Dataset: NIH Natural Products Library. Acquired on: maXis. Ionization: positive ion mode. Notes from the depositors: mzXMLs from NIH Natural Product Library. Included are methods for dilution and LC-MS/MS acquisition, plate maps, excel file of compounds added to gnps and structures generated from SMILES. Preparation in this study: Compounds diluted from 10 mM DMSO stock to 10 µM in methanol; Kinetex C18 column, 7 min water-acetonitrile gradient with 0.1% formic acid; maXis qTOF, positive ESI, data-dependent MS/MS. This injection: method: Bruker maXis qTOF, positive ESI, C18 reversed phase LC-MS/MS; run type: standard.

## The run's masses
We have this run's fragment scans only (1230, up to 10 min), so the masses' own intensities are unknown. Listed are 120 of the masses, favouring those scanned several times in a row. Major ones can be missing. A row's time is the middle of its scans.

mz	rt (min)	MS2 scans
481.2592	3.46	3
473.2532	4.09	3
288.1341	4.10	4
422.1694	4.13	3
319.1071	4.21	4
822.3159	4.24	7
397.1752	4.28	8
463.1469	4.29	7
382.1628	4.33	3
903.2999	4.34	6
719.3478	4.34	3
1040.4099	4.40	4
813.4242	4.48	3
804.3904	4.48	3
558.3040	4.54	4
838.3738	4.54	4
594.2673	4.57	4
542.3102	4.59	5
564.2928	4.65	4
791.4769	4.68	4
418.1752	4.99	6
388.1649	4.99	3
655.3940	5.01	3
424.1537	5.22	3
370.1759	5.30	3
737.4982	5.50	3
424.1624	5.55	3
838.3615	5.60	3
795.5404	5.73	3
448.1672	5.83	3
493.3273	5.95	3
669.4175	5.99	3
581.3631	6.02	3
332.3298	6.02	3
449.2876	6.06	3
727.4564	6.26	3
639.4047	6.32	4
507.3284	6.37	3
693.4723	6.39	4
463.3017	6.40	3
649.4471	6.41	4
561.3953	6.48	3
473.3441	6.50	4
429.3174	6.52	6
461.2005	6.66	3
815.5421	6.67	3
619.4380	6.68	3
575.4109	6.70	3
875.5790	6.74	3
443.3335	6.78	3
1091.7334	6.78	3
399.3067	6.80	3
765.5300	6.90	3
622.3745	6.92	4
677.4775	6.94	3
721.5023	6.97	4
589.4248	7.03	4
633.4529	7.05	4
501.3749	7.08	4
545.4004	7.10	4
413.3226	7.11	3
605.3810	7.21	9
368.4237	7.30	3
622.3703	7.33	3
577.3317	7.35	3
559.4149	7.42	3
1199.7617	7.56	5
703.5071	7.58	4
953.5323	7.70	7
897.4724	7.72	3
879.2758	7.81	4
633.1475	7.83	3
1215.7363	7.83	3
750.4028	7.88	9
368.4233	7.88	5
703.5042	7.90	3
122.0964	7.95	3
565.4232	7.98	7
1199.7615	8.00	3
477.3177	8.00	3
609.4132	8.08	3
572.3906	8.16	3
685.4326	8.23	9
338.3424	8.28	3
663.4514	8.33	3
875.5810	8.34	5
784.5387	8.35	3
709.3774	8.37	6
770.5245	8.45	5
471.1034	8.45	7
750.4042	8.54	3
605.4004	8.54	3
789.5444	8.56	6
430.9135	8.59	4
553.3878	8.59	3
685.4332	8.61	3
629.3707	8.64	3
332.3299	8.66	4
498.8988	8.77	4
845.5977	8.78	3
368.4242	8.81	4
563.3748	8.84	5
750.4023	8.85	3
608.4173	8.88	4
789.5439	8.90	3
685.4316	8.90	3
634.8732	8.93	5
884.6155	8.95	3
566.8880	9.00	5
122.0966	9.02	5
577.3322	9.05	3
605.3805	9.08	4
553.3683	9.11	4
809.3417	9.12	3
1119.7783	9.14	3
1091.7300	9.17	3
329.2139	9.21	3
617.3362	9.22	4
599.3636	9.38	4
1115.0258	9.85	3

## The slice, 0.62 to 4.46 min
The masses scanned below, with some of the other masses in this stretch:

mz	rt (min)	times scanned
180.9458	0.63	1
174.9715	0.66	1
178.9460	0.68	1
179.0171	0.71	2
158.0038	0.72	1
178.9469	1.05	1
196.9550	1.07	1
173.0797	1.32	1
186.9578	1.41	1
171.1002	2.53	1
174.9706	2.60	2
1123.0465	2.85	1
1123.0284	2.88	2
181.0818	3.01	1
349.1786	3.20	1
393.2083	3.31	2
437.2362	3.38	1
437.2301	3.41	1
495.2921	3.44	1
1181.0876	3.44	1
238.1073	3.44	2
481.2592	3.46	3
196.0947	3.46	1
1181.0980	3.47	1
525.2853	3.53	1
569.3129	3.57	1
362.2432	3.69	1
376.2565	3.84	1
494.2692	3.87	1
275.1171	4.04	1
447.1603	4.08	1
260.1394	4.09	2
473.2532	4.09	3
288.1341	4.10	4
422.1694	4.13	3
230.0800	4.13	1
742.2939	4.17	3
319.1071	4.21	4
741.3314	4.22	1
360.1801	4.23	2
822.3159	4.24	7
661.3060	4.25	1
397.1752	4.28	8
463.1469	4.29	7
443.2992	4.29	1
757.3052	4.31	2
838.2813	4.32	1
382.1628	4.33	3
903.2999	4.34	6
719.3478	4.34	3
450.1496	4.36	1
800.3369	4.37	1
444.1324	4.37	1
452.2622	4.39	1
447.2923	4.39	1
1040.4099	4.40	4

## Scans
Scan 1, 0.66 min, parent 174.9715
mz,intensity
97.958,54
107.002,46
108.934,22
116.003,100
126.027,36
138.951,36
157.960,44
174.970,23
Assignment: Losses from the precursor: 2 H2O to 138.951. Ranked ion formulas (unconfirmed): C5H4ClN2OS+, score 0.22.

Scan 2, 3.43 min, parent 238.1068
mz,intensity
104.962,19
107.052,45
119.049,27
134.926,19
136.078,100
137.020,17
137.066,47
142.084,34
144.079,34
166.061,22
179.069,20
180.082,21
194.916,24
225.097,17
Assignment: C12H16NO4+; most likely C12H15NO4 as [M+H]+. No structure assigned. Some main peaks are unassigned, so the spectrum may be mixed.

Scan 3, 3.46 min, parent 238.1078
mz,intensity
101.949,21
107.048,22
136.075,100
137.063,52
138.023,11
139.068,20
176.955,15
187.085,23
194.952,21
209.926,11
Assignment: Ion formula probably C12H16NO4+. This scan alone may not settle the call. Some main peaks are unassigned, so the spectrum may be mixed.

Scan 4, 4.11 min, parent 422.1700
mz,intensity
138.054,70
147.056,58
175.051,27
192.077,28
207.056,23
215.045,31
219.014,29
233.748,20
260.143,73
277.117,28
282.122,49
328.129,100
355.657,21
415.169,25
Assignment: Ion formula probably C23H24N3O5+. This ion alone may not settle the call.
Annotated peaks:
- 328.129 C17H18N3O4+ loss of C6H6O
- 277.117 C14H17N2O4+
- 215.045 C11H7N2O3+
- 207.056 C13H7N2O+
- 192.077 C9H10N3O2+
- 175.051 C9H7N2O2+
- 147.056 C8H7N2O+
- 138.054 C7H8NO2+

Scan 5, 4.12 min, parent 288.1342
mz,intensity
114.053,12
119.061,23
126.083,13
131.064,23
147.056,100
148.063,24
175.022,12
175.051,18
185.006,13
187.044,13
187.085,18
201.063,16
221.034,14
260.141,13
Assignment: Losses from the precursor: CO to 260.141, C6H10O5 to 126.083.

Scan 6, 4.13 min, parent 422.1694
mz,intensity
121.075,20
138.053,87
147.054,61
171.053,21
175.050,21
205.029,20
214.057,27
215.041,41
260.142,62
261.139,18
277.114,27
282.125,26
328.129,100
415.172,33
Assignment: Ion formula probably C23H24N3O5+. This ion alone may not settle the call.
Annotated peaks:
- 328.129 C17H18N3O4+ loss of C6H6O
- 261.139 C18H17N2+
- 175.050 C9H7N2O2+
- 147.054 C8H7N2O+
- 121.075 C7H9N2+

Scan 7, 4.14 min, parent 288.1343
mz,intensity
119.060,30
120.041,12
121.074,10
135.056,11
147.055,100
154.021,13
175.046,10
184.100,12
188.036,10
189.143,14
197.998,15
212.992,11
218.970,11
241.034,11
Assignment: Ranked ion formulas (unconfirmed): C15H18N3O3+, score 0.46.

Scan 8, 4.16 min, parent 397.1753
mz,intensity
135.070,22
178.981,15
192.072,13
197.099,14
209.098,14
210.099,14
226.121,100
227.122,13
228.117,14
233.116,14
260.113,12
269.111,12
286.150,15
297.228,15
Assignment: Ion formula probably C22H25N2O5+. This scan alone may not settle the call.
Annotated peaks:
- 209.098 C15H13O+
- 197.099 C14H13O+

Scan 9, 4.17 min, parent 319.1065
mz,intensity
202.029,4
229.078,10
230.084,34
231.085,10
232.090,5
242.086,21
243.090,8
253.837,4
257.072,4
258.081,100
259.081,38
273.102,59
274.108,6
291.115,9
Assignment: C19H15N2O3+; most likely C19H14N2O3 as [M+H]+. No structure assigned. Class: Harmala alkaloids.
Annotated peaks:
- 291.115 C18H15N2O2+ loss of CO
- 273.102 C18H13N2O+ loss of CH2O2
- 257.072 C17H9N2O+ loss of C2H6O2
- 229.078 C16H9N2+ loss of C3H6O3
Structure candidates for C19H14N2O3 [M+H]+, most likely first:
- COc1ccc(-c2nc(C(=O)O)cc3c2[nH]c2ccccc23)cc1, p=23%
- COc1cccc(-c2nc(C(=O)O)cc3c2[nH]c2ccccc23)c1, p=7%
- COc1ccccc1-c1nc(C(=O)O)cc2c1[nH]c1ccccc12, p=3%
- not listed, p=67%

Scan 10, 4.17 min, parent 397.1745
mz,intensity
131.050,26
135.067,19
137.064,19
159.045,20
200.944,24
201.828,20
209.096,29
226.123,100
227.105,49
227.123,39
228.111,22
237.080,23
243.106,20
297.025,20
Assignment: Ion formula probably C22H25N2O5+. This scan alone may not settle the call.
Annotated peaks:
- 226.123 C15H16NO+
- 209.096 C15H13O+
- 159.045 C10H7O2+
- 135.067 C5H11O4+
- 131.050 C9H7O+

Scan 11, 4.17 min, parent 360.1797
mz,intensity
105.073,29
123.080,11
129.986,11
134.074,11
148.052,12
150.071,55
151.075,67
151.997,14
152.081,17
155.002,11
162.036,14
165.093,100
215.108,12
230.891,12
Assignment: Tentatively N-(3,4-Dimethoxyphenethyl)-2-(3,4-dimethoxyphenyl)acetamide, COc1ccc(CCNC(=O)Cc2ccc(OC)c(OC)c2)cc1OC or a related isomer (C20H25NO5, [M+H]+). Class: Benzene and substituted derivatives.
Annotated peaks:
- 215.108 C14H15O2+
- 165.093 C10H13O2+
- 151.075 C9H11O2+
- 123.080 C8H11O+
Structure candidates for C20H25NO5 [M+H]+, most likely first:
- N-(3,4-Dimethoxyphenethyl)-2-(3,4-dimethoxyphenyl)acetamide, COc1ccc(CCNC(=O)Cc2ccc(OC)c(OC)c2)cc1OC, p=13%
- CCOc1ccc(OCC(=O)NCCc2ccc(OC)c(OC)c2)cc1, p=3%
- not listed, p=84%

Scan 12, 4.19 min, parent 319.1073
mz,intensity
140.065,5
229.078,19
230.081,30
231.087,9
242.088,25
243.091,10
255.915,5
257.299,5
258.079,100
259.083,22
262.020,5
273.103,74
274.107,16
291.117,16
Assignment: C19H15N2O3+; most likely C19H14N2O3 as [M+H]+. No structure assigned. Class: Harmala alkaloids.
Annotated peaks:
- 291.117 C18H15N2O2+ loss of CO
- 273.103 C18H13N2O+ loss of CH2O2
- 230.081 C13H12NO3+ loss of C6H3N
- 229.078 C16H9N2+ loss of C3H6O3
Structure candidates for C19H14N2O3 [M+H]+, most likely first:
- COc1ccc(-c2nc(C(=O)O)cc3c2[nH]c2ccccc23)cc1, p=23%
- COc1cccc(-c2nc(C(=O)O)cc3c2[nH]c2ccccc23)c1, p=7%
- COc1ccccc1-c1nc(C(=O)O)cc2c1[nH]c1ccccc12, p=3%
- not listed, p=67%

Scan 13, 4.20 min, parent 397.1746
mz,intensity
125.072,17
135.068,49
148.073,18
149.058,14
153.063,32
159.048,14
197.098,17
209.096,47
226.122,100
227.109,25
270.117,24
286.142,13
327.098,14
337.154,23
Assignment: Ion formula probably C22H25N2O5+. This scan alone may not settle the call.
Annotated peaks:
- 337.154 C20H21N2O3+ loss of C2H4O2
- 327.098 C17H15N2O5+ loss of C5H10
- 286.142 C17H20NO3+
- 227.109 C15H15O2+
- 226.122 C15H16NO+
- 209.096 C15H13O+
- 197.098 C14H13O+
- 149.058 C4H9N2O4+
- 125.072 C6H9N2O+

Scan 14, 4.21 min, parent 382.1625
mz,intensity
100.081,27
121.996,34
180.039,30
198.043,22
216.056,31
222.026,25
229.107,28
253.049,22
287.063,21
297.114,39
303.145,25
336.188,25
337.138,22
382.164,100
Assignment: Ion formula C20H25NNaO5+; adduct and structure open. This ion alone may not settle the call.

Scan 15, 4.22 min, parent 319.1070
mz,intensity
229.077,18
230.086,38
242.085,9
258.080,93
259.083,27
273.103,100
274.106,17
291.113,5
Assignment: C19H15N2O3+; most likely C19H14N2O3 as [M+H]+. No structure assigned. Class: Harmala alkaloids.
Annotated peaks:
- 291.113 C18H15N2O2+ loss of CO
- 273.103 C18H13N2O+ loss of CH2O2
- 229.077 C16H9N2+ loss of C3H6O3
Structure candidates for C19H14N2O3 [M+H]+, most likely first:
- COc1ccc(-c2nc(C(=O)O)cc3c2[nH]c2ccccc23)cc1, p=23%
- COc1cccc(-c2nc(C(=O)O)cc3c2[nH]c2ccccc23)c1, p=7%
- COc1ccccc1-c1nc(C(=O)O)cc2c1[nH]c1ccccc12, p=3%
- not listed, p=67%

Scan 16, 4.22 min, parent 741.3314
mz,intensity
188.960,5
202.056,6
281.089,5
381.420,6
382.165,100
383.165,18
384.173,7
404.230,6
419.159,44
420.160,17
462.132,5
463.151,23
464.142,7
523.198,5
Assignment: Appears at about the same time as scan 11, and together they fit one molecule, C20H25NO5, as [M+H]+ there and [2M+Na]+ here. Tentatively N-(3,4-Dimethoxyphenethyl)-2-(3,4-dimethoxyphenyl)acetamide, COc1ccc(CCNC(=O)Cc2ccc(OC)c(OC)c2)cc1OC or a related isomer (C20H25NO5, [2M+Na]+). This ion alone may not settle the call.
Annotated peaks:
- 462.132 C27H21NNaO5+
- 202.056 C4H12NO8+

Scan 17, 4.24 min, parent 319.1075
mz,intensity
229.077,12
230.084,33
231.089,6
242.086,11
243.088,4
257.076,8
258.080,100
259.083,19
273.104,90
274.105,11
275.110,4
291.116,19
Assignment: C19H15N2O3+; most likely C19H14N2O3 as [M+H]+. No structure assigned. Class: Harmala alkaloids.
Annotated peaks:
- 291.116 C18H15N2O2+ loss of CO
- 273.104 C18H13N2O+ loss of CH2O2
- 229.077 C16H9N2+ loss of C3H6O3
Structure candidates for C19H14N2O3 [M+H]+, most likely first:
- COc1ccc(-c2nc(C(=O)O)cc3c2[nH]c2ccccc23)cc1, p=23%
- COc1cccc(-c2nc(C(=O)O)cc3c2[nH]c2ccccc23)c1, p=7%
- COc1ccccc1-c1nc(C(=O)O)cc2c1[nH]c1ccccc12, p=3%
- not listed, p=67%

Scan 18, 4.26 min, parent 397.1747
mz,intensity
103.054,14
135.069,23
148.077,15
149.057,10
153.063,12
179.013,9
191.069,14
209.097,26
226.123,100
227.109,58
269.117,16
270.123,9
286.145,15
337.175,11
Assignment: Ion formula probably C22H25N2O5+. This scan alone may not settle the call.
Annotated peaks:
- 286.145 C17H20NO3+
- 269.117 C17H17O3+
- 227.109 C15H15O2+
- 226.123 C15H16NO+
- 209.097 C15H13O+
- 191.069 C11H11O3+
- 149.057 C4H9N2O4+
- 148.077 C9H10NO+
- 103.054 C8H7+

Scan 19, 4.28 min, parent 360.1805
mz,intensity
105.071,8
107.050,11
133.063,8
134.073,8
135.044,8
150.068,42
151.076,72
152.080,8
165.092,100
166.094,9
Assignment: [M+H]+, C20H25NO5, COc1ccc(CCNC(=O)Cc2ccc(OC)c(OC)c2)cc1OC, N-(3,4-Dimethoxyphenethyl)-2-(3,4-dimethoxyphenyl)acetamide [level 2].
Annotated peaks:
- 165.092 C10H13O2+ (piece *CCc1ccc(OC)c(OC)c1)
- 151.076 C9H11O2+ (piece *Cc1ccc(OC)c(OC)c1)
- 135.044 C8H7O2+
- 133.063 C9H9O+
- 107.050 C7H7O+ hydroxybenzyl
- 105.071 C8H9+

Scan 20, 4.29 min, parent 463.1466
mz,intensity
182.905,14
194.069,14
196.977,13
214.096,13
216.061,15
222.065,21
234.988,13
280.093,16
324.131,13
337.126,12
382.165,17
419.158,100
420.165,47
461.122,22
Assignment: Losses from the precursor: CO2 to 419.158.

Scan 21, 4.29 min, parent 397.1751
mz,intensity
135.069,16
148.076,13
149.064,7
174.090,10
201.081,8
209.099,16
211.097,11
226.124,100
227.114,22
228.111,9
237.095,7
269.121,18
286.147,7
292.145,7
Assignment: C22H25N2O5+; most likely C22H24N2O5 as [M+H]+. No structure assigned. This scan alone may not settle the call.
Annotated peaks:
- 226.124 C15H16NO+
- 211.097 C11H15O4+
- 209.099 C15H13O+
- 174.090 C11H12NO+
- 148.076 C9H10NO+

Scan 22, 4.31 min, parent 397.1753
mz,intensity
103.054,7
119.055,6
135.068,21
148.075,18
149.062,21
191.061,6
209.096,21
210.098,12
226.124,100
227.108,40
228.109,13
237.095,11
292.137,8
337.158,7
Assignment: C22H25N2O5+; most likely C22H24N2O5 as [M+H]+. No structure assigned.
Annotated peaks:
- 337.158 C20H21N2O3+ loss of C2H4O2
- 292.137 C19H18NO2+
- 227.108 C15H15O2+
- 226.124 C15H16NO+
- 209.096 C15H13O+
- 191.061 C13H7N2+
- 149.062 C9H9O2+
- 148.075 C9H10NO+
- 103.054 C8H7+
Structure candidates for C22H24N2O5 [M+H]+, most likely first:
- COC(=O)C(Cc1ccc(OCc2ccccc2)cc1)NC(=O)C1CCC(=O)N1, p=6%
- COC(=O)C(Cc1cccc(OCc2ccccc2)c1)NC(=O)C1CCC(=O)N1, p=4%
- not listed, p=90%

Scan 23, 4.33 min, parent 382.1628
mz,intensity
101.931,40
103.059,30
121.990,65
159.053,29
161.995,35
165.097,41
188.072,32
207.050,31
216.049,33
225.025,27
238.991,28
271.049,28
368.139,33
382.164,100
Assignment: Ion formula C20H25NNaO5+; adduct and structure open. This ion alone may not settle the call. Some main peaks are unassigned, so the spectrum may be mixed.

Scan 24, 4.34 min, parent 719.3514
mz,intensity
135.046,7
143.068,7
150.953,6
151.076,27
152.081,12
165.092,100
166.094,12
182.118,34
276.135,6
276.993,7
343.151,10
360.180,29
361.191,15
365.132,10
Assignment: Tentatively N-(3,4-Dimethoxyphenethyl)-2-(3,4-dimethoxyphenyl)acetamide, COc1ccc(CCNC(=O)Cc2ccc(OC)c(OC)c2)cc1OC or a related isomer (C20H25NO5, [2M+H]+). This ion alone may not settle the call.
Annotated peaks:
- 361.191 C23H25N2O2+
- 360.180 C20H26NO5+
- 276.993 C7H5N2O10+
- 182.118 C10H16NO2+
- 165.092 C10H13O2+
- 151.076 C9H11O2+

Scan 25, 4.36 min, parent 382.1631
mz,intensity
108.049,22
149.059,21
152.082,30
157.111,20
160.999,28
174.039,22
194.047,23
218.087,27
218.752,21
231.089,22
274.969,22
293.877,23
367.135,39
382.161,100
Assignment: Ion formula C20H25NNaO5+; adduct and structure open. This ion alone may not settle the call.

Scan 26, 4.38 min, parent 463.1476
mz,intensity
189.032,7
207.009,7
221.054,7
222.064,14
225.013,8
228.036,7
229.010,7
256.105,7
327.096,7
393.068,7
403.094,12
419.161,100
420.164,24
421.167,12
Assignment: Losses from the precursor: CO2 to 419.161. Ranked ion formulas (unconfirmed): C18H28N2O10P+, score 0.12; C17H27N4O9S+, score 0.11; C23H24N2NaO7+, score 0.09.

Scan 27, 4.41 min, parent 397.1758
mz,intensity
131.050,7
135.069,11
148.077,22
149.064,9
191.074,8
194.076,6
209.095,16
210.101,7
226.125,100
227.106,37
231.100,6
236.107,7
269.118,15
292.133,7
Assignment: Ion formula probably C22H25N2O5+.
Annotated peaks:
- 292.133 C19H18NO2+
- 269.118 C17H17O3+
- 236.107 C16H14NO+
- 226.125 C15H16NO+
- 148.077 C9H10NO+
- 131.050 C9H7O+

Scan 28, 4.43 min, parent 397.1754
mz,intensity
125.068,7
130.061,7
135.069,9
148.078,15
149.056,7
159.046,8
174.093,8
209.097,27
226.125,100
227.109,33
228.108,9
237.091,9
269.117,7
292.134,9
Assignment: Ion formula probably C22H25N2O5+.
Annotated peaks:
- 292.134 C19H18NO2+
- 237.091 C16H13O2+
- 227.109 C15H15O2+
- 226.125 C15H16NO+
- 209.097 C15H13O+
- 174.093 C11H12NO+
- 149.056 C4H9N2O4+
- 148.078 C9H10NO+

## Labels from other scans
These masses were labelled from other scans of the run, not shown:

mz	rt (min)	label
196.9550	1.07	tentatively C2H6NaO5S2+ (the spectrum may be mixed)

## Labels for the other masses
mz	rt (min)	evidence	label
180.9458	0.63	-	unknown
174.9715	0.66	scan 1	unknown
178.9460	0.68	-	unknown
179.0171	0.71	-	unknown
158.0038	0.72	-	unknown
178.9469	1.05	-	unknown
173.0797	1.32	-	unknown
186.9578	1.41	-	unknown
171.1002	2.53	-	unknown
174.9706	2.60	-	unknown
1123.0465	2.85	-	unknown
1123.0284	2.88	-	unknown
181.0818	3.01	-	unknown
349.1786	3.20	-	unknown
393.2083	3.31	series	probably an ethoxylated polymer, in a series 44.026 Da apart in neutral mass
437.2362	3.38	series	probably an ethoxylated polymer, in a series 44.026 Da apart in neutral mass
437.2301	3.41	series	probably an ethoxylated polymer, in a series 44.026 Da apart in neutral mass
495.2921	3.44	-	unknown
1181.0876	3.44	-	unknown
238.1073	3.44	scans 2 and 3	probably C12H15NO4 [M+H]+ (the spectrum may be mixed)
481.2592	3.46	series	probably an ethoxylated polymer, in a series 44.026 Da apart in neutral mass
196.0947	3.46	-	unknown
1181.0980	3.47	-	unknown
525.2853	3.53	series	probably an ethoxylated polymer, in a series 44.026 Da apart in neutral mass
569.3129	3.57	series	probably an ethoxylated polymer, in a series 44.026 Da apart in neutral mass
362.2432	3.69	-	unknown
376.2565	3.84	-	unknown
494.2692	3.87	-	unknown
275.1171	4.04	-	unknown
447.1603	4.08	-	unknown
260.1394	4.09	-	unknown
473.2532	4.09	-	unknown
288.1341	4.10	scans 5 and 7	unknown
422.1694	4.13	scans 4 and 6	tentatively C23H24N3O5+
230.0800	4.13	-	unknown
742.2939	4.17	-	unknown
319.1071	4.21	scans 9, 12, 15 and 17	probably C19H14N2O3 [M+H]+
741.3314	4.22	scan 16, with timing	probably [2M+Na]+ of the molecule that gives 360.1801 (C20H25NO5)
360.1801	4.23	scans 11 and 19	putatively N-(3,4-Dimethoxyphenethyl)-2-(3,4-dimethoxyphenyl)acetamide, C20H25NO5 [M+H]+
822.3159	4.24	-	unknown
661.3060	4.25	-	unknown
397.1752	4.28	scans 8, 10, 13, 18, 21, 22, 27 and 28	probably C22H24N2O5 [M+H]+
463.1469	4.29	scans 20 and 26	unknown
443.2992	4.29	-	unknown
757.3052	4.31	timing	probably [2M+K]+ of the molecule that gives 719.3478 (C20H25NO5)
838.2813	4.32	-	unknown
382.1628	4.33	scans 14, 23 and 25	probably C20H25NNaO5+
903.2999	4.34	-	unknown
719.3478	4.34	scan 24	tentatively N-(3,4-Dimethoxyphenethyl)-2-(3,4-dimethoxyphenyl)acetamide or an isomer, C20H25NO5 [2M+H]+
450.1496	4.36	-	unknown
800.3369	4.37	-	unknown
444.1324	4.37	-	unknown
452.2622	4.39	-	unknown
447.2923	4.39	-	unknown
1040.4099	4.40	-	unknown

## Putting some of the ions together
- At 4.23 min, 2 masses probably come from one molecule, putatively N-(3,4-Dimethoxyphenethyl)-2-(3,4-dimethoxyphenyl)acetamide (C20H25NO5): 360.1801 [M+H]+ and 741.3314 [2M+Na]+.
- At 4.34 min, 2 masses probably come from one molecule, tentatively N-(3,4-Dimethoxyphenethyl)-2-(3,4-dimethoxyphenyl)acetamide or an isomer (C20H25NO5): 719.3478 [2M+H]+ and 757.3052 [2M+K]+.